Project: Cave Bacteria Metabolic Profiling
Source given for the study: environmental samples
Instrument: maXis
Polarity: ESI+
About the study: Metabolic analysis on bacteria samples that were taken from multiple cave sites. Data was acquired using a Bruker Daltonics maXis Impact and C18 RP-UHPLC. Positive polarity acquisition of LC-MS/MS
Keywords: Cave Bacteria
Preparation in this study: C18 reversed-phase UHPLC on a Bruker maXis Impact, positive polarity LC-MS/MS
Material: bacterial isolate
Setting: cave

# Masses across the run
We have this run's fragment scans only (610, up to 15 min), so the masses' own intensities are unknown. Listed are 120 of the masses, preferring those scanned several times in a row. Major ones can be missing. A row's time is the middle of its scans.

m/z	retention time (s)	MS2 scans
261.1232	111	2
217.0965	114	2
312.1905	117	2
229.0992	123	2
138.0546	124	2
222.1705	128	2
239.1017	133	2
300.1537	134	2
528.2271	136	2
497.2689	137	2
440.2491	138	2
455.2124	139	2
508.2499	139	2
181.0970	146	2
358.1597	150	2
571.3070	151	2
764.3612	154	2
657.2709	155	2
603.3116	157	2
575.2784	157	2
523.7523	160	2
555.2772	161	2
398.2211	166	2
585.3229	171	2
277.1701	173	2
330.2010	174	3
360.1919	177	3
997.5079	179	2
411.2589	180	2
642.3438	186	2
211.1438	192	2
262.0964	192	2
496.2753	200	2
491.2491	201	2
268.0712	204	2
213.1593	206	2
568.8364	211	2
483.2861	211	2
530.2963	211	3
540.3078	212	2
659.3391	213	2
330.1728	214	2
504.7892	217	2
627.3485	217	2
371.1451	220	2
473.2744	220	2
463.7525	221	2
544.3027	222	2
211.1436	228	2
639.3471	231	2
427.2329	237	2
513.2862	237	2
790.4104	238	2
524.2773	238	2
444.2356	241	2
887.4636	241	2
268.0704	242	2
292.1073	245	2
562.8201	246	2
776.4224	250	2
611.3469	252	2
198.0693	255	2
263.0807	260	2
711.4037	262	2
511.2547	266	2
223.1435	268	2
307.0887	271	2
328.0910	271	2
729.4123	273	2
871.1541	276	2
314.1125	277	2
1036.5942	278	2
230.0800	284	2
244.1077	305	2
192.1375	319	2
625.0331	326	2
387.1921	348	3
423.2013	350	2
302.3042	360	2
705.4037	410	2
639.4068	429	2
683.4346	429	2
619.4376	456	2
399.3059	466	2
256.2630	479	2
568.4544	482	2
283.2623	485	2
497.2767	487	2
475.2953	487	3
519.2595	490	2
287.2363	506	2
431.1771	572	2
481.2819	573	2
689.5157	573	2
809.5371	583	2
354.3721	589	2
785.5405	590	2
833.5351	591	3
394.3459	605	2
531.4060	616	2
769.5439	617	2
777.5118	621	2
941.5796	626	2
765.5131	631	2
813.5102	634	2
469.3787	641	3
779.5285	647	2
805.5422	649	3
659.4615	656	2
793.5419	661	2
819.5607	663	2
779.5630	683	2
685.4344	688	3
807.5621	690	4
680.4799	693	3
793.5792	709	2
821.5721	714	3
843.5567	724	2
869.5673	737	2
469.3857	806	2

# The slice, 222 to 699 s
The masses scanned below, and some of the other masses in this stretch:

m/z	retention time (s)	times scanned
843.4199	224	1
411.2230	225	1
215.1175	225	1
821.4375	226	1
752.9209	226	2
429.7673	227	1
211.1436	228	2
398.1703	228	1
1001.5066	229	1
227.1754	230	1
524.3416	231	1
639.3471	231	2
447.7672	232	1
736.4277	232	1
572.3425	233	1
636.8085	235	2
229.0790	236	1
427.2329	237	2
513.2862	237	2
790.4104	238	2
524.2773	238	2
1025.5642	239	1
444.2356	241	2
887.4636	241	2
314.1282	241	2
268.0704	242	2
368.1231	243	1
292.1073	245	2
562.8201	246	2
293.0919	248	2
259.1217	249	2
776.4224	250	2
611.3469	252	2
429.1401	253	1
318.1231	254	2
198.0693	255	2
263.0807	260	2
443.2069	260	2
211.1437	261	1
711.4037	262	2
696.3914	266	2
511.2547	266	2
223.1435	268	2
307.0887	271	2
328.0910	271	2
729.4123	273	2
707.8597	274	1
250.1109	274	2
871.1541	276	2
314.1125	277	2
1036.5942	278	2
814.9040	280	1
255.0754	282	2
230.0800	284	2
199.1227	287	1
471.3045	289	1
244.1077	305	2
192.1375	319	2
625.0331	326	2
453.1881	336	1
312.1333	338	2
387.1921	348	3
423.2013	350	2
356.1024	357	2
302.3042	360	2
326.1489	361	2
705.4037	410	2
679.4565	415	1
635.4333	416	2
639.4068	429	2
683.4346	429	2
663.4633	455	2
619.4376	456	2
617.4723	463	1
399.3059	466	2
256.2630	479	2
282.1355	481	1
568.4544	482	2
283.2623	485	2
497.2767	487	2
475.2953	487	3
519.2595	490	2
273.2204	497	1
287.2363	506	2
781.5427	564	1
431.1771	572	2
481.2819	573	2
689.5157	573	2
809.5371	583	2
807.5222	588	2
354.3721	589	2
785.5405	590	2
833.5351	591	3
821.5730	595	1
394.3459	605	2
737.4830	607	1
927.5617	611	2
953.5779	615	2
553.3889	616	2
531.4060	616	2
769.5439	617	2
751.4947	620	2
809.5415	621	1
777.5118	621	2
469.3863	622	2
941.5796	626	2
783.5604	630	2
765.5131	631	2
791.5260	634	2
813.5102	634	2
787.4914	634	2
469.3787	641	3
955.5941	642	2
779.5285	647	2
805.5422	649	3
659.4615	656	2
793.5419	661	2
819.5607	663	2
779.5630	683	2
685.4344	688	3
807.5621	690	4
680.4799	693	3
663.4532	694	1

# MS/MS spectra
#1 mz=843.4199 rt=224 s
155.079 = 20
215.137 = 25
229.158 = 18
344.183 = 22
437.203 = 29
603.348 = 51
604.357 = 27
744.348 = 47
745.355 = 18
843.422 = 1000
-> C38H60N8NaO12+; most likely C38H60N8O12 as [M+Na]+. No structure assigned. Another ion of the same compound would help confirm this. Confidence 0.84.

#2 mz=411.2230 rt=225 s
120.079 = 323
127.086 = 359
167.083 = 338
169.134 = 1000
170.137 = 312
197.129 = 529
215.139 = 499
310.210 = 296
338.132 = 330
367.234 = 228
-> Mass differences fit CO2 to 367.234.

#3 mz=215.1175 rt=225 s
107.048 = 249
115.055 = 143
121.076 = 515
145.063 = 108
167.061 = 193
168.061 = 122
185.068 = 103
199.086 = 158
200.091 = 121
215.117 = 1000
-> [M+H]+ of C13H14N2O; best candidate, uncertain: harmaline, COc1ccc2c3c([nH]c2c1)C(C)=NCC3. Confidence 0.57.
Structure candidates for C13H14N2O [M+H]+, most likely first:
57% harmaline, COc1ccc2c3c([nH]c2c1)C(C)=NCC3
4% 5-methyl-2-phenyl-4-propan-2-ylidene-3-pyrazolone, CC1=NN(c2ccccc2)C(=O)C1=C(C)C
39% none of these
Peak formulas, by exact mass:
m/z 107.048 C7H7O+ (C6H8N2 lost)
m/z 115.055 C9H7+ (C4H8N2O lost)
m/z 121.076 C7H9N2+ (C6H6O lost)
m/z 145.063 C10H9O+ (C3H6N2 lost)
m/z 167.061 C11H7N2+
m/z 199.086 C12H11N2O+ (CH4 lost)
m/z 215.117 precursor

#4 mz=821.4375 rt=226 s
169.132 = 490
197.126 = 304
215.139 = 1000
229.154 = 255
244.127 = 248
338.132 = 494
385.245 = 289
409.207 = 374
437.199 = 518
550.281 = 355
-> Comes out with scan 1, and together they fit one molecule, C38H60N8O12, as [M+Na]+ there and [M+H]+ here. The ion is then C38H61N8O12+.
Structure candidates for C38H60N8O12 [M+H]+, most likely first:
16% CC(C)CC(NC(=O)C(NC(=O)C1CCCN1C(=O)C(CCC(=O)O)NC(=O)C1CCC(=O)N1)C(C)C)C(=O)NCC(=O)N1CCCC1C(=O)NC(C(=O)O)C(C)C (in silico)
84% none of these
Peak formulas, by exact mass:
m/z 215.139 C10H19N2O3+

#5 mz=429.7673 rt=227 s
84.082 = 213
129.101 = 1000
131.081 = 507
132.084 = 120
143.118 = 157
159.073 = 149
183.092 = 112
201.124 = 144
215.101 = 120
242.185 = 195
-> By mass alone: 84.082 C5H10N+.

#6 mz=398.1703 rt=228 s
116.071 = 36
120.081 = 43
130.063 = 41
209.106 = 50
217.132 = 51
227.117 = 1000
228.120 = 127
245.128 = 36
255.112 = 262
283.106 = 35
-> C21H24N3O5+; most likely C21H23N3O5 as [M+H]+. No structure assigned. Confidence 0.80.
Structure candidates for C21H23N3O5 [M+H]+, most likely first:
21% O=C(Cc1c[nH]c2ccccc12)C(=O)N1CCCC1C(=O)N1CCCC1C(=O)O (in silico)
79% none of these
Peak formulas, by exact mass:
m/z 120.081 C8H10N+
m/z 209.106 C14H13N2+ (C7H11NO5 lost)
m/z 217.132 C13H17N2O+ (C8H7NO4 lost)
m/z 227.117 C14H15N2O+ (C7H9NO4 lost)
m/z 255.112 C15H15N2O2+ (C6H9NO3 lost)

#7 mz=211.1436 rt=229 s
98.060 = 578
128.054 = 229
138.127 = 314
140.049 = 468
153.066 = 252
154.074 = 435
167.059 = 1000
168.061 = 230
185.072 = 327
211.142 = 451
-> Best ion formula, uncertain: C11H19N2O2+. A better scan would help confirm this. Some main peaks are unassigned, so the spectrum may be mixed.

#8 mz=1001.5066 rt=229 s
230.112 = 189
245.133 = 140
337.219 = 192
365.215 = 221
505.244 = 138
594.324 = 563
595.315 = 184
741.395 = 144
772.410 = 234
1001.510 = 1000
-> Best ion formula, uncertain: C50H69N10O12+. Confidence 0.82.
Structure candidates for C50H68N10O12 [M+H]+, most likely first:
29% CCC(C)C(NC(=O)C1CCCN1C(=O)CNC(=O)C1CCCN1C(=O)C(Cc1ccccc1)NC(=O)C1CCCN1C(=O)C(N)Cc1ccc(O)cc1)C(=O)N1CCCC1C(=O)NC(CC(N)=O)C(=O)O
71% none of these

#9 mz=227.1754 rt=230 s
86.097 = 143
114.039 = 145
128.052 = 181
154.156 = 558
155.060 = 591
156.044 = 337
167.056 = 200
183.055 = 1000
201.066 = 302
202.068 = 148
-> Best ion formula, uncertain: C12H23N2O2+. A better scan would help confirm this. Some main peaks are unassigned, so the spectrum may be mixed.

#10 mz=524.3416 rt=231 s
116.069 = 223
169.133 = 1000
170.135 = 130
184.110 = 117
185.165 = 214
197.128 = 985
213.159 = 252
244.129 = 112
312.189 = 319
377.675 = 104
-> Tentatively CC(C)CC(NC(=O)C(N)C(C)C)C(=O)N1CCCC1C(=O)NC(C(=O)N1CCCC1C(=O)O)C(C)C or a related isomer (C26H45N5O6, [M+H]+). A better scan would help confirm this. Confidence 0.52.
Structure candidates for C26H45N5O6 [M+H]+, most likely first:
36% CC(C)CC(NC(=O)C(N)C(C)C)C(=O)N1CCCC1C(=O)NC(C(=O)N1CCCC1C(=O)O)C(C)C
4% CCC(C)C(NC(=O)C(N)C(C)C)C(=O)N1CCCC1C(=O)NC(C(=O)N1CCCC1C(=O)O)C(C)C (in silico)
60% none of these
Peak formulas, by exact mass:
m/z 169.133 C9H17N2O+
m/z 185.165 C10H21N2O+
m/z 197.128 C10H17N2O2+
m/z 244.129 C10H18N3O4+

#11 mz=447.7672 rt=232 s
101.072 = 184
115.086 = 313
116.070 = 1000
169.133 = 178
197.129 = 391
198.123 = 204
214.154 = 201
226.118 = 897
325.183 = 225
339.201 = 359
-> By mass alone: 116.070 C5H10NO2+, 115.086 C5H11N2O+, 101.072 C4H9N2O+.

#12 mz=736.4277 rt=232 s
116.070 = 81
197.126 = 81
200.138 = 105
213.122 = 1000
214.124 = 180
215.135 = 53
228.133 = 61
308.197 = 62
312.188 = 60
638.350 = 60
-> By mass alone: 116.070 C5H10NO2+.

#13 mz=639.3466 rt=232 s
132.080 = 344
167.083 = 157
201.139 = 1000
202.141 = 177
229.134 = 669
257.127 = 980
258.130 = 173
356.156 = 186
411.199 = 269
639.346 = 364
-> C33H47N6O7+; most likely C33H46N6O7 as [M+H]+. No structure assigned. Confidence 0.77.
Peak formulas, by exact mass:
m/z 132.080 C9H10N+
m/z 167.083 C8H11N2O2+
m/z 201.139 C13H17N2+
m/z 229.134 C14H17N2O+
m/z 356.156 C14H22N5O6+
m/z 639.346 precursor

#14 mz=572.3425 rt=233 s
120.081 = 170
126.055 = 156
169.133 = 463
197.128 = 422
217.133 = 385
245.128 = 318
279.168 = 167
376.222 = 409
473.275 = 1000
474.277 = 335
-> Tentatively CC(C)CC(NC(=O)C(Cc1ccccc1)NC(=O)C1CCCN1C(=O)C1CCCN1C(=O)C(N)C(C)C)C(=O)O or a related isomer (C30H45N5O6, [M+H]+). Confidence 0.55. Class: Polypeptides.
Peak formulas, by exact mass:
m/z 120.081 C8H10N+
m/z 126.055 C6H8NO2+
m/z 169.133 C9H17N2O+
m/z 197.128 C10H17N2O2+
m/z 217.133 C13H17N2O+
m/z 473.275 C25H37N4O5+ (C5H9NO lost)

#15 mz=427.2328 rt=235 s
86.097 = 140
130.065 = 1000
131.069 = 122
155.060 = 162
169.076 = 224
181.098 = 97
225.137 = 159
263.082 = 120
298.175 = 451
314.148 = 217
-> Tentative formulas, best first: C23H31N4O4+ 0.09. By mass alone: 86.097 C5H12N+.

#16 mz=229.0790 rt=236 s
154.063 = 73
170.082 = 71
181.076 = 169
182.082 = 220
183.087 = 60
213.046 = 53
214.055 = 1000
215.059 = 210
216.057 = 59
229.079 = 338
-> C13H13N2S+; most likely C13H12N2S as [M+H]+. No structure assigned. Confidence 0.95.
Structure candidates for C13H12N2S [M+H]+, most likely first:
41% 1-methyl-4-methylthio-beta-carboline, CSc1cnc(C)c2[nH]c3ccccc3c12
3% CSc1ccc2c(c1)[nH]c1c(C)nccc12 (in silico)
3% CSc1cc2c([nH]c3ccccc32)c(C)n1 (in silico)
53% none of these
Peak formulas, by exact mass:
m/z 181.076 C12H9N2+ (CH4S lost)
m/z 213.046 C12H9N2S+ (CH4 lost)
m/z 229.079 precursor

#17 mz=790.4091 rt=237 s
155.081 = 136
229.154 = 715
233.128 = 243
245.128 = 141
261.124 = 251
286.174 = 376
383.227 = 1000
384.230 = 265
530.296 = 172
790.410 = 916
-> Likely CCC(C)C(NC(=O)C1CCCN1C(=O)CNC(=O)C1CCCN1C(=O)C(Cc1ccccc1)NC(=O)C1CCCN1C(=O)C(N)Cc1ccc(O)cc1)C(=O)O or a close isomer (C41H55N7O9, [M+H]+). Confidence 0.72.
Peak formulas, by exact mass:
m/z 155.081 C7H11N2O2+
m/z 229.154 C11H21N2O3+
m/z 233.128 C13H17N2O2+
m/z 245.128 C14H17N2O2+
m/z 261.124 C14H17N2O3+
m/z 790.410 precursor

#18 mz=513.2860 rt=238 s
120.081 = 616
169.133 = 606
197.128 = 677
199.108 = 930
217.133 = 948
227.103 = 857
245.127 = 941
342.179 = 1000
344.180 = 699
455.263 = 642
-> No annotation.

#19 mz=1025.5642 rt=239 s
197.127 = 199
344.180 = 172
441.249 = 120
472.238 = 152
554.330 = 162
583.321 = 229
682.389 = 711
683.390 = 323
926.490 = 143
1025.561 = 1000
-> Best ion formula, uncertain: C50H77N10O13+. Confidence 0.52.

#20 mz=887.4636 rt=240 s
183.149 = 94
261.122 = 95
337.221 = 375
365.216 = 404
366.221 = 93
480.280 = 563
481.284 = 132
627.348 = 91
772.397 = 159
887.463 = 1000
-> C46H63N8O10+; most likely C46H62N8O10 as [M+H]+. No structure assigned. Confidence 0.77. Class: Carboxylic acids and derivatives.
Peak formulas, by exact mass:
m/z 183.149 C10H19N2O+
m/z 887.463 precursor

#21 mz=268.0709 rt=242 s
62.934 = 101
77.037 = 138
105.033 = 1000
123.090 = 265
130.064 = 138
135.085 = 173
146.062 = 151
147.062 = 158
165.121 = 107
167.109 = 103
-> Best formula C11H13ClF3NO as [M+H]+; not identified further.
Peak formulas, by exact mass:
m/z 77.037 C6H5+ (C5H9ClF3NO lost)
m/z 105.033 C7H5O+

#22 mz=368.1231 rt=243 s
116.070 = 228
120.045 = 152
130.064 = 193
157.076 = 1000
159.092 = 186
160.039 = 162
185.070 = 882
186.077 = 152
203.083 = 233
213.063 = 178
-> Tentative formulas, best first: C19H18N3O5+ 0.37. By mass alone: 116.070 C5H10NO2+.

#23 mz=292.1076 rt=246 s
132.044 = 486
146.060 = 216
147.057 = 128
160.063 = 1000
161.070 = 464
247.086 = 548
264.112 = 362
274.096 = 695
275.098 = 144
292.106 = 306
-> C17H14N3O2+; most likely C17H13N3O2 as [M+H]+. No structure assigned. Confidence 0.98.
Peak formulas, by exact mass:
m/z 132.044 C8H6NO+ (C9H8N2O lost)
m/z 146.060 C9H8NO+ (C8H6N2O lost)
m/z 147.057 C8H7N2O+ (C9H7NO lost)
m/z 161.070 C9H9N2O+ (C8H5NO lost)
m/z 247.086 C16H11N2O+ (CH3NO lost)
m/z 264.112 C16H14N3O+ (CO lost)
m/z 274.096 C17H12N3O+ (H2O lost)
m/z 292.106 precursor

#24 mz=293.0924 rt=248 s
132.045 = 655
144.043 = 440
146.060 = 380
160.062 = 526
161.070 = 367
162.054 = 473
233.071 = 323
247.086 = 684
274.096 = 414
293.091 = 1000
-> C17H13N2O3+; most likely C17H12N2O3 as [M+H]+. No structure assigned. Confidence 0.87.
Structure candidates, most likely first:
18% O=C1CC2(O)c3ccccc3N3C(=O)c4ccccc4N1C32 as [M+H]+
7% 2-[(2,5-dioxo-1-phenylpyrrolidin-3-yl)amino]benzoic acid, O=C(O)c1ccccc1NC1CC(=O)N(c2ccccc2)C1=O as [M+H-H2O]+
4% 3-(1,2-benzoxazol-3-yl)-1-phenylpyrrolidine-2,5-dione, O=C1CC(c2noc3ccccc23)C(=O)N1c1ccccc1 as [M+H]+
71% none of these
Peak formulas, by exact mass:
m/z 132.045 C8H6NO+ (C9H7NO2 lost)
m/z 144.043 C9H6NO+ (C8H7NO2 lost)
m/z 146.060 C9H8NO+ (C8H5NO2 lost)
m/z 161.070 C9H9N2O+ (C8H4O2 lost)
m/z 162.054 C9H8NO2+ (C8H5NO lost)
m/z 233.071 C15H9N2O+ (C2H4O2 lost)
m/z 247.086 C16H11N2O+ (CH2O2 lost)
m/z 293.091 precursor

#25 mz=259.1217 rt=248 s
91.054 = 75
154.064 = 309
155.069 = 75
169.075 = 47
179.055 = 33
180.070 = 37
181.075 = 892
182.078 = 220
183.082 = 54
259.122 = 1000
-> C18H15N2+; most likely C18H14N2 as [M+H]+. No structure assigned. Confidence 0.94.
Structure candidates for C18H14N2 [M+H]+, most likely first:
15% 1-benzyl-9H-pyrido[3,4-b]indole, c1ccc(Cc2nccc3c2[nH]c2ccccc23)cc1
7% Marinoquinoline C, c1ccc(Cc2nc3ccccc3c3cc[nH]c23)cc1
78% none of these
Peak formulas, by exact mass:
m/z 91.054 C7H7+ (C11H8N2 lost)
m/z 154.064 C11H8N+ (C7H7N lost)
m/z 169.075 C11H9N2+ (C7H6 lost)
m/z 181.075 C12H9N2+ (C6H6 lost)
m/z 259.122 precursor

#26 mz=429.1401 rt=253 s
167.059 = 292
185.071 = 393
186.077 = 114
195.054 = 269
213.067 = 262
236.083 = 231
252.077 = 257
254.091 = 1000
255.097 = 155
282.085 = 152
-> C20H21N4O7+; most likely C20H20N4O7 as [M+H]+. No structure assigned. Confidence 0.91. Class: Carboxylic acids and derivatives.
Structure candidates for C20H20N4O7 [M+H]+, most likely first:
22% O=C(O)CCC(NC(=O)C(CO)NC(=O)c1cc2c(cn1)[nH]c1ccccc12)C(=O)O (in silico)
78% none of these
Peak formulas, by exact mass:
m/z 167.059 C11H7N2+
m/z 185.071 C11H9N2O+
m/z 186.077 C8H12NO4+
m/z 213.067 C12H9N2O2+
m/z 236.083 C14H10N3O+ (C6H11NO6 lost)
m/z 252.077 C14H10N3O2+ (C6H11NO5 lost)
m/z 254.091 C14H12N3O2+ (C6H9NO5 lost)

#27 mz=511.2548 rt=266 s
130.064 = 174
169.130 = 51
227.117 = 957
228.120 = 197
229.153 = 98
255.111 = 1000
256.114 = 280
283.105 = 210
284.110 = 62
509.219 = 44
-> C27H35N4O6+; most likely C27H34N4O6 as [M+H]+. No structure assigned. Confidence 0.93.
Peak formulas, by exact mass:
m/z 130.064 C9H8N+
m/z 227.117 C14H15N2O+
m/z 229.153 C11H21N2O3+

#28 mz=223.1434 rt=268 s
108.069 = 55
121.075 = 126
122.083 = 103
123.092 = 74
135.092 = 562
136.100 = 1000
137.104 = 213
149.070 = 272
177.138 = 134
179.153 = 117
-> Composition C12H19N2O2+; not identified further. Confidence 1.00.
Peak formulas, by exact mass:
m/z 121.075 C7H9N2+ (C5H10O2 lost)
m/z 123.092 C7H11N2+ (C5H8O2 lost)
m/z 135.092 C8H11N2+ (C4H8O2 lost)
m/z 149.070 C8H9N2O+ (C4H10O lost)
m/z 177.138 C11H17N2+ (CH2O2 lost)
m/z 179.153 C11H19N2+ (CO2 lost)

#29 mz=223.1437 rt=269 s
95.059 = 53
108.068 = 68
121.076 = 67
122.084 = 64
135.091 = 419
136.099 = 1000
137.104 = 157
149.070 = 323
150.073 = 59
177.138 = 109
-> Composition C12H19N2O2+; not identified further. Confidence 1.00.
Peak formulas, by exact mass:
m/z 95.059 C5H7N2+ (C7H12O2 lost)
m/z 121.076 C7H9N2+ (C5H10O2 lost)
m/z 135.091 C8H11N2+ (C4H8O2 lost)
m/z 149.070 C8H9N2O+ (C4H10O lost)
m/z 177.138 C11H17N2+ (CH2O2 lost)

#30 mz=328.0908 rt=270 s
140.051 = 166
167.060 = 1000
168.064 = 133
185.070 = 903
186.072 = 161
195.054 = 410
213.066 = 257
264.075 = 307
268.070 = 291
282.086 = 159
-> C16H14N3O5+; most likely C16H13N3O5 as [M+H]+. No structure assigned. Confidence 0.95.
Structure candidates for C16H13N3O5 [M+H]+, most likely first:
14% O=C(O)CC(NC(=O)c1nccc2c1[nH]c1ccccc12)C(=O)O (in silico)
7% O=C(O)CC(NC(=O)c1cc2c(cn1)[nH]c1ccccc12)C(=O)O (in silico)
79% none of these
Peak formulas, by exact mass:
m/z 140.051 C10H6N+ (C6H8N2O5 lost)
m/z 167.060 C11H7N2+ (C5H7NO5 lost)
m/z 185.070 C11H9N2O+ (C5H5NO4 lost)
m/z 195.054 C12H7N2O+ (C4H7NO4 lost)
m/z 213.066 C12H9N2O2+ (C4H5NO3 lost)
m/z 268.070 C14H10N3O3+ (C2H4O2 lost)
m/z 282.086 C15H12N3O3+ (CH2O2 lost)

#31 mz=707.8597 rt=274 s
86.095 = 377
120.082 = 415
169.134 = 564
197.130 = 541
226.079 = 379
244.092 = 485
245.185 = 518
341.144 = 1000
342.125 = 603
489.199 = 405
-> By mass alone: 86.095 C5H12N+.

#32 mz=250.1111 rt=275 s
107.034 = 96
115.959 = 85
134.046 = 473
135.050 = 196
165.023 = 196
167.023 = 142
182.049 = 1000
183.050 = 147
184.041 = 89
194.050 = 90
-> C11H16N5S+; most likely C11H15N5S as [M+H]+. No structure assigned. Confidence 0.90.
Structure candidates for C11H15N5S [M+H]+, most likely first:
33% N-(3-methylbut-2-enyl)-2-methylsulfanyl-7H-purin-6-amine, CSc1nc(NCC=C(C)C)c2[nH]cnc2n1
67% none of these
Peak formulas, by exact mass:
m/z 107.034 C4H3N4+ (C7H13NS lost)
m/z 134.046 C5H4N5+ (C6H12S lost)
m/z 165.023 C6H5N4S+ (C5H11N lost)
m/z 182.049 C6H8N5S+ (C5H8 lost)
m/z 194.050 C7H8N5S+ (C4H8 lost)

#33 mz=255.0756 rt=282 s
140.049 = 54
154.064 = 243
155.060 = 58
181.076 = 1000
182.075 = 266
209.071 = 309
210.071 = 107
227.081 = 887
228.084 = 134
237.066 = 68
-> C14H11N2O3+; most likely C14H10N2O3 as [M+H]+. No structure assigned. Confidence 0.96.
Structure candidates for C14H10N2O3 [M+H]+, most likely first:
15% 9H-Pyrido(3,4-b)indole-3-carboxylic acid, 1-acetyl-, CC(=O)c1nc(C(=O)O)cc2c1[nH]c1ccccc12
10% O=C(O)c1cc2c([nH]c3ccccc32)c(C=CO)n1 (in silico)
75% none of these
Peak formulas, by exact mass:
m/z 140.049 C10H6N+ (C4H5NO3 lost)
m/z 154.064 C11H8N+ (C3H3NO3 lost)
m/z 155.060 C10H7N2+ (C4H4O3 lost)
m/z 181.076 C12H9N2+ (C2H2O3 lost)
m/z 209.071 C13H9N2O+ (CH2O2 lost)
m/z 227.081 C13H11N2O2+ (CO lost)
m/z 237.066 C14H9N2O2+ (H2O lost)

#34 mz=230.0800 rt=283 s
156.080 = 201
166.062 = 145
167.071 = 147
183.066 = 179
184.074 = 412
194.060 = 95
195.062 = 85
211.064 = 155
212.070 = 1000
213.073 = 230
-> C13H12NO3+ fits the precursor's mass; [M+H]+ of C13H11NO3. Structure not assigned.
Peak formulas, by exact mass:
m/z 156.080 C11H10N+ (C2H2O3 lost)
m/z 194.060 C13H8NO+ (2 H2O lost)
m/z 212.070 C13H10NO2+ (H2O lost)

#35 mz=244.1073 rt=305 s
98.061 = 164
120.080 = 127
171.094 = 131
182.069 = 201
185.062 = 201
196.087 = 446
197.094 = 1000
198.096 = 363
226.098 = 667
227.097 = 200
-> Best ion formula, uncertain: C13H14N3O2+. Confidence 0.63.
Peak formulas, by exact mass:
m/z 98.061 C5H8NO+ (C8H6N2O lost)
m/z 120.080 C8H10N+ (C5H4N2O2 lost)
m/z 182.069 C11H8N3+ (C2H6O2 lost)
m/z 185.062 C12H9O2+ (CH5N3 lost)
m/z 196.087 C12H10N3+ (CH4O2 lost)
m/z 226.098 C13H12N3O+ (H2O lost)

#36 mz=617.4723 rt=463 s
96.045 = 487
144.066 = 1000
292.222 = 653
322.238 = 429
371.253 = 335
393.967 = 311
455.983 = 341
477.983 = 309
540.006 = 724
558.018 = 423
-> Not annotated.

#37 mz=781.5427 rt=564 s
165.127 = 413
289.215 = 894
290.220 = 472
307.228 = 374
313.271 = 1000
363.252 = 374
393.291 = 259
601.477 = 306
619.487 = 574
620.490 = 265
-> Mass differences fit C6H10O5 to 619.487, C6H12O6 to 601.477.

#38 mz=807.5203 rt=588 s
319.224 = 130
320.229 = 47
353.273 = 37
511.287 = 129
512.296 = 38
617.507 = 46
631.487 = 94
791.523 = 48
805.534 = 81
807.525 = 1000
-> Mass differences fit C6H8O6 to 631.487.

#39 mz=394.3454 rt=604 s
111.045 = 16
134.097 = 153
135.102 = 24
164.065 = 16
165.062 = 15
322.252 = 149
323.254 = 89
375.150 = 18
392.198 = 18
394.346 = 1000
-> C28H44N+; most likely C28H43N as [M+H]+. No structure assigned. Confidence 0.92.
Structure candidates for C28H43N [M+H]+, most likely first:
42% DODPA, CC(C)(C)CC(C)(C)c1ccc(Nc2ccc(C(C)(C)CC(C)(C)C)cc2)cc1
58% none of these
Peak formulas, by exact mass:
m/z 134.097 C9H12N+
m/z 322.252 C23H32N+ (C5H12 lost)
m/z 394.346 precursor

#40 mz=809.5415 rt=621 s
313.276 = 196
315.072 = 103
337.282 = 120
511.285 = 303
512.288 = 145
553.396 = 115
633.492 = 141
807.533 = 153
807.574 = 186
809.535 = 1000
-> No confident match or formula.

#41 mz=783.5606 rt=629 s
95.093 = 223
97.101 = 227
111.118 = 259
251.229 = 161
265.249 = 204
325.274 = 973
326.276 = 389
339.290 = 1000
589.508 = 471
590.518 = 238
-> By mass alone: 111.118 C8H15+, 97.101 C7H13+.

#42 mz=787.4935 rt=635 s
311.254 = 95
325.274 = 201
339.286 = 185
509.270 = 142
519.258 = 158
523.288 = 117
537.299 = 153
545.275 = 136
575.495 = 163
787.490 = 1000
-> Unknown.

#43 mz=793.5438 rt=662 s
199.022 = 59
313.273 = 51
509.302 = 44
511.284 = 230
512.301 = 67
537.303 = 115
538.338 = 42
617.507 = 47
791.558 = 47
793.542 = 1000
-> Best ion formula, uncertain: C43H78NaO11+. Confidence 0.82.
Peak formulas, by exact mass:
m/z 313.273 C19H37O3+
m/z 509.302 C24H45O11+
m/z 511.284 C25H44NaO9+
m/z 537.303 C27H46NaO9+
m/z 617.507 C37H70NaO5+ (C6H8O6 lost)
m/z 793.542 precursor

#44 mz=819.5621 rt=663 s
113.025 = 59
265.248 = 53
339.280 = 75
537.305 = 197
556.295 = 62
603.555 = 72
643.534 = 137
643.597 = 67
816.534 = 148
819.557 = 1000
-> Mass differences fit C6H8O6 to 643.534. By mass alone: 113.025 C5H5O3+.

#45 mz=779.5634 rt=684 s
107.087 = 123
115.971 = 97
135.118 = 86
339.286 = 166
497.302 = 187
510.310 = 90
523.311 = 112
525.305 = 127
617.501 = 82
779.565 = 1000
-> By mass alone: 135.118 C10H15+, 107.087 C8H11+.

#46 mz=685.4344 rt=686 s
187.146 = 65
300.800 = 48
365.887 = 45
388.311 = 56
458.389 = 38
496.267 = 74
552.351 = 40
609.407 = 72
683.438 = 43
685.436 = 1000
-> C42H63NaO4P+; most likely C42H63O4P as [M+Na]+. No structure assigned. Another ion of the same compound would help confirm this. Confidence 0.78.

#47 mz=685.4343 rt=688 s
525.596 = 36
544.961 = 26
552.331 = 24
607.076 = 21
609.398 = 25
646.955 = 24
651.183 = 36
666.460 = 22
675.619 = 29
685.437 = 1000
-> Composition C42H63NaO4P+; not identified further. Another ion of the same compound would help confirm this.

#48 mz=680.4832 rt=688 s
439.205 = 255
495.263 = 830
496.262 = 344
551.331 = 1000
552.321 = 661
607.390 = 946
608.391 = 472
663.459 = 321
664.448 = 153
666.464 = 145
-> Best ion formula, uncertain: C42H67NO4P+. Confidence 0.63.
Peak formulas, by exact mass:
m/z 439.205 C26H32O4P+
m/z 495.263 C30H40O4P+ (C12H27N lost)
m/z 496.262 C29H39NO4P+ (C13H28 lost)
m/z 551.331 C34H48O4P+ (C8H19N lost)
m/z 552.321 C33H47NO4P+ (C9H20 lost)
m/z 607.390 C38H56O4P+ (C4H11N lost)
m/z 663.459 C42H64O4P+ (NH3 lost)
m/z 664.448 C41H63NO4P+ (CH4 lost)
m/z 666.464 C41H65NO4P+ (CH2 lost)

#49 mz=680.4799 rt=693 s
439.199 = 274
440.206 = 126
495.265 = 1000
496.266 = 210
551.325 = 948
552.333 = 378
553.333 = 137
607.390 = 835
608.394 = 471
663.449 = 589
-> [M+NH4]+ of C42H63O4P, probably Tris(2,4-di-tert-butylphenyl)phosphate, CC(C)(C)c1ccc(OP(=O)(Oc2ccc(C(C)(C)C)cc2C(C)(C)C)Oc2ccc(C(C)(C)C)cc2C(C)(C)C)c(C(C)(C)C)c1. Confidence 0.73.
Structure candidates for C42H63O4P [M+NH4]+, most likely first:
73% Tris(2,4-di-tert-butylphenyl)phosphate, CC(C)(C)c1ccc(OP(=O)(Oc2ccc(C(C)(C)C)cc2C(C)(C)C)Oc2ccc(C(C)(C)C)cc2C(C)(C)C)c(C(C)(C)C)c1
27% none of these
Peak formulas, by exact mass:
m/z 439.199 C26H32O4P+
m/z 495.265 C30H40O4P+ (C12H27N lost)
m/z 551.325 C34H48O4P+ (C8H19N lost)
m/z 607.390 C38H56O4P+ (C4H11N lost)
m/z 663.449 C42H64O4P+ (NH3 lost)

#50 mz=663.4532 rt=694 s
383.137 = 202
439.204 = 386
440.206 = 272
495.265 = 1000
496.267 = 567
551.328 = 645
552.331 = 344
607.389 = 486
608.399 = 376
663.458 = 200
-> Elutes with scan 49, and the two masses fit one molecule, C42H63O4P, as [M+NH4]+ there and [M+H]+ here. [M+H]+ of C42H63O4P, probably Tris(2,4-di-tert-butylphenyl)phosphate, CC(C)(C)c1ccc(OP(=O)(Oc2ccc(C(C)(C)C)cc2C(C)(C)C)Oc2ccc(C(C)(C)C)cc2C(C)(C)C)c(C(C)(C)C)c1. Confidence 0.81.
Structure candidates for C42H63O4P [M+H]+, most likely first:
81% Tris(2,4-di-tert-butylphenyl)phosphate, CC(C)(C)c1ccc(OP(=O)(Oc2ccc(C(C)(C)C)cc2C(C)(C)C)Oc2ccc(C(C)(C)C)cc2C(C)(C)C)c(C(C)(C)C)c1
19% none of these
Peak formulas, by exact mass:
m/z 383.137 C22H24O4P+
m/z 439.204 C26H32O4P+
m/z 495.265 C30H40O4P+ (C12H24 lost)
m/z 551.328 C34H48O4P+ (C8H16 lost)
m/z 607.389 C38H56O4P+ (C4H8 lost)
m/z 663.458 precursor

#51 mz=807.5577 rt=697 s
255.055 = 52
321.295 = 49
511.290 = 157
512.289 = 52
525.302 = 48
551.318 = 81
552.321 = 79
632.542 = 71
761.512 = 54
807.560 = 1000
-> Mass differences fit C2H6O to 761.512.

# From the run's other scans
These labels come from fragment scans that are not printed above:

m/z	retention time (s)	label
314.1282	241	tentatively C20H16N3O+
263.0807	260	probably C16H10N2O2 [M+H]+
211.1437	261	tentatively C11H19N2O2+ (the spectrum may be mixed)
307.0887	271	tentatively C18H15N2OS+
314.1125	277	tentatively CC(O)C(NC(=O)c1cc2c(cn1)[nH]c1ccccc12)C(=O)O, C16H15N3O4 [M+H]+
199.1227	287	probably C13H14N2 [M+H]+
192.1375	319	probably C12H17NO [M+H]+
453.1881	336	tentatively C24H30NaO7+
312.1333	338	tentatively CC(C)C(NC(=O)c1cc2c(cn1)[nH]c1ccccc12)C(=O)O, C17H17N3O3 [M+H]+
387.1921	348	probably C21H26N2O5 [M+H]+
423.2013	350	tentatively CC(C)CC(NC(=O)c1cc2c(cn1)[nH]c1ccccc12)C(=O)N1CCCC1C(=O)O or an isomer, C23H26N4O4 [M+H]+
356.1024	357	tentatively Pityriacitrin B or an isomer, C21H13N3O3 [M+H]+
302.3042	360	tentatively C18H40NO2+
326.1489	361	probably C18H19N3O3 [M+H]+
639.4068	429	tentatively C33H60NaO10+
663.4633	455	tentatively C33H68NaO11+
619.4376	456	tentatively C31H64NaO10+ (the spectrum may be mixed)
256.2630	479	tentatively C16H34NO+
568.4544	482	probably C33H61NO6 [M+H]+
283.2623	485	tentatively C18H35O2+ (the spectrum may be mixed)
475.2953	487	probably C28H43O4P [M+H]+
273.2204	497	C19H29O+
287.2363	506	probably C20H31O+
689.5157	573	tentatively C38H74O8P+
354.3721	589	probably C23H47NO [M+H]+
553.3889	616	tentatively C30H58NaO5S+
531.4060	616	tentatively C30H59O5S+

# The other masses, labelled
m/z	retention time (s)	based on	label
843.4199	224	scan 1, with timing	probably [M+Na]+ of the molecule that gives 821.4375 (C38H60N8O12)
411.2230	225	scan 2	unlabelled
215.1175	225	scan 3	tentatively harmaline, C13H14N2O [M+H]+
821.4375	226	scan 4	probably C38H60N8O12 [M+H]+
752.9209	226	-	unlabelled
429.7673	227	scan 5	unlabelled
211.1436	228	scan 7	tentatively C11H19N2O2+ (the spectrum may be mixed)
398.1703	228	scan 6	probably C21H23N3O5 [M+H]+
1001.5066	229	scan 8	tentatively C50H69N10O12+
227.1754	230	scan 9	tentatively C12H23N2O2+ (the spectrum may be mixed)
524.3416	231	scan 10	tentatively CC(C)CC(NC(=O)C(N)C(C)C)C(=O)N1CCCC1C(=O)NC(C(=O)N1CCCC1C(=O)O)C(C)C or an isomer, C26H45N5O6 [M+H]+
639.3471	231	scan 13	probably C33H46N6O7 [M+H]+
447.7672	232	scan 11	unlabelled
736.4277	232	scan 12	unlabelled
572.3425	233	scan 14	tentatively CC(C)CC(NC(=O)C(Cc1ccccc1)NC(=O)C1CCCN1C(=O)C1CCCN1C(=O)C(N)C(C)C)C(=O)O or an isomer, C30H45N5O6 [M+H]+
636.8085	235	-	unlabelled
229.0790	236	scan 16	probably C13H12N2S [M+H]+
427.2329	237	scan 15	unlabelled
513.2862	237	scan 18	unlabelled
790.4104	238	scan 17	likely CCC(C)C(NC(=O)C1CCCN1C(=O)CNC(=O)C1CCCN1C(=O)C(Cc1ccccc1)NC(=O)C1CCCN1C(=O)C(N)Cc1ccc(O)cc1)C(=O)O or an isomer, C41H55N7O9 [M+H]+
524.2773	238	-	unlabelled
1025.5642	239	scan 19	tentatively C50H77N10O13+
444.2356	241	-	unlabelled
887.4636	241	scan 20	probably C46H62N8O10 [M+H]+
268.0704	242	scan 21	probably C11H13ClF3NO [M+H]+
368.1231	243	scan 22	unlabelled
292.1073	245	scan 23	probably C17H13N3O2 [M+H]+
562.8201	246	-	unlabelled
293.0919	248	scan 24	probably C17H12N2O3 [M+H]+
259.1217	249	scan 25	probably C18H14N2 [M+H]+
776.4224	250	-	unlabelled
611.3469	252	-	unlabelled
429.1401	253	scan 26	probably C20H20N4O7 [M+H]+
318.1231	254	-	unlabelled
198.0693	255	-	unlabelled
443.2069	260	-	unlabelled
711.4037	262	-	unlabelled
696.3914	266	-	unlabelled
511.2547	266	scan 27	probably C27H34N4O6 [M+H]+
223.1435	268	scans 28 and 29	C12H19N2O2+
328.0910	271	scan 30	probably C16H13N3O5 [M+H]+
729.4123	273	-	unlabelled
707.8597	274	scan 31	unlabelled
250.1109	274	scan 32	probably C11H15N5S [M+H]+
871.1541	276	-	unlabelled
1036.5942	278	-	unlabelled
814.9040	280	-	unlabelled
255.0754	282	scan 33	probably C14H10N2O3 [M+H]+
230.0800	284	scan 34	probably C13H11NO3 [M+H]+
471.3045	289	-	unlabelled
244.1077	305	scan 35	tentatively C13H14N3O2+
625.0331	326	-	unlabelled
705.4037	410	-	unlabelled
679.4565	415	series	probably a PEG-type polymer or detergent, one of a series with steps of C2H4O
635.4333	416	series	probably a PEG-type polymer or detergent, one of a series with steps of C2H4O
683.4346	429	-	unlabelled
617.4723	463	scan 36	unlabelled
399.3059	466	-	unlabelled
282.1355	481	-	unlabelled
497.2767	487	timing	probably [M+Na]+ of the molecule that gives 475.2953 (C28H43O4P)
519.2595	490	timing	probably [M+2Na-H]+ of the molecule that gives 475.2953 (C28H43O4P)
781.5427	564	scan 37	unlabelled
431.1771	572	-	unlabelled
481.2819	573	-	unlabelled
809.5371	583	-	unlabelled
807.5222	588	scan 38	unlabelled
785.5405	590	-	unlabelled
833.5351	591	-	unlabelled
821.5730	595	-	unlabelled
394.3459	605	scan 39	probably C28H43N [M+H]+
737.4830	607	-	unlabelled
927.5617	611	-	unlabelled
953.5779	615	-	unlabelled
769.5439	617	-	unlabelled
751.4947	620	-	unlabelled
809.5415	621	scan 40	unlabelled
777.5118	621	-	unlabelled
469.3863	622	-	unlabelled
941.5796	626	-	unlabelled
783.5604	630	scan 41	unlabelled
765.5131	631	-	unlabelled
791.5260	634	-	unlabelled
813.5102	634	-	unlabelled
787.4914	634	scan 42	unlabelled
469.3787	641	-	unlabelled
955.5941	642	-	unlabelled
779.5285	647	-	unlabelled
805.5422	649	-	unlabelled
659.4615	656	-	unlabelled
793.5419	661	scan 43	tentatively C43H78NaO11+
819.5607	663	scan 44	unlabelled
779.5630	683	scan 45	unlabelled
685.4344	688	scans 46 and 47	probably C42H63O4P [M+Na]+
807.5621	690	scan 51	unlabelled
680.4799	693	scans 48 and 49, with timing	probably [M+NH4]+ of the molecule that gives 663.4532 (likely Tris(2,4-di-tert-butylphenyl)phosphate), usually a lab contaminant
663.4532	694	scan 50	likely Tris(2,4-di-tert-butylphenyl)phosphate, C42H63O4P [M+H]+, usually a lab contaminant

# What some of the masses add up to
- At 226 s, 2 masses probably come from one molecule, C38H60N8O12: 821.4375 [M+H]+ and 843.4199 [M+Na]+.
- At 487 s, 3 masses probably come from one molecule, C28H43O4P: 475.2953 [M+H]+, 497.2767 [M+Na]+ and 519.2595 [M+2Na-H]+.
- At 694 s, 2 masses probably come from one molecule, likely Tris(2,4-di-tert-butylphenyl)phosphate (C42H63O4P), usually a lab contaminant: 663.4532 [M+H]+ and 680.4799 [M+NH4]+.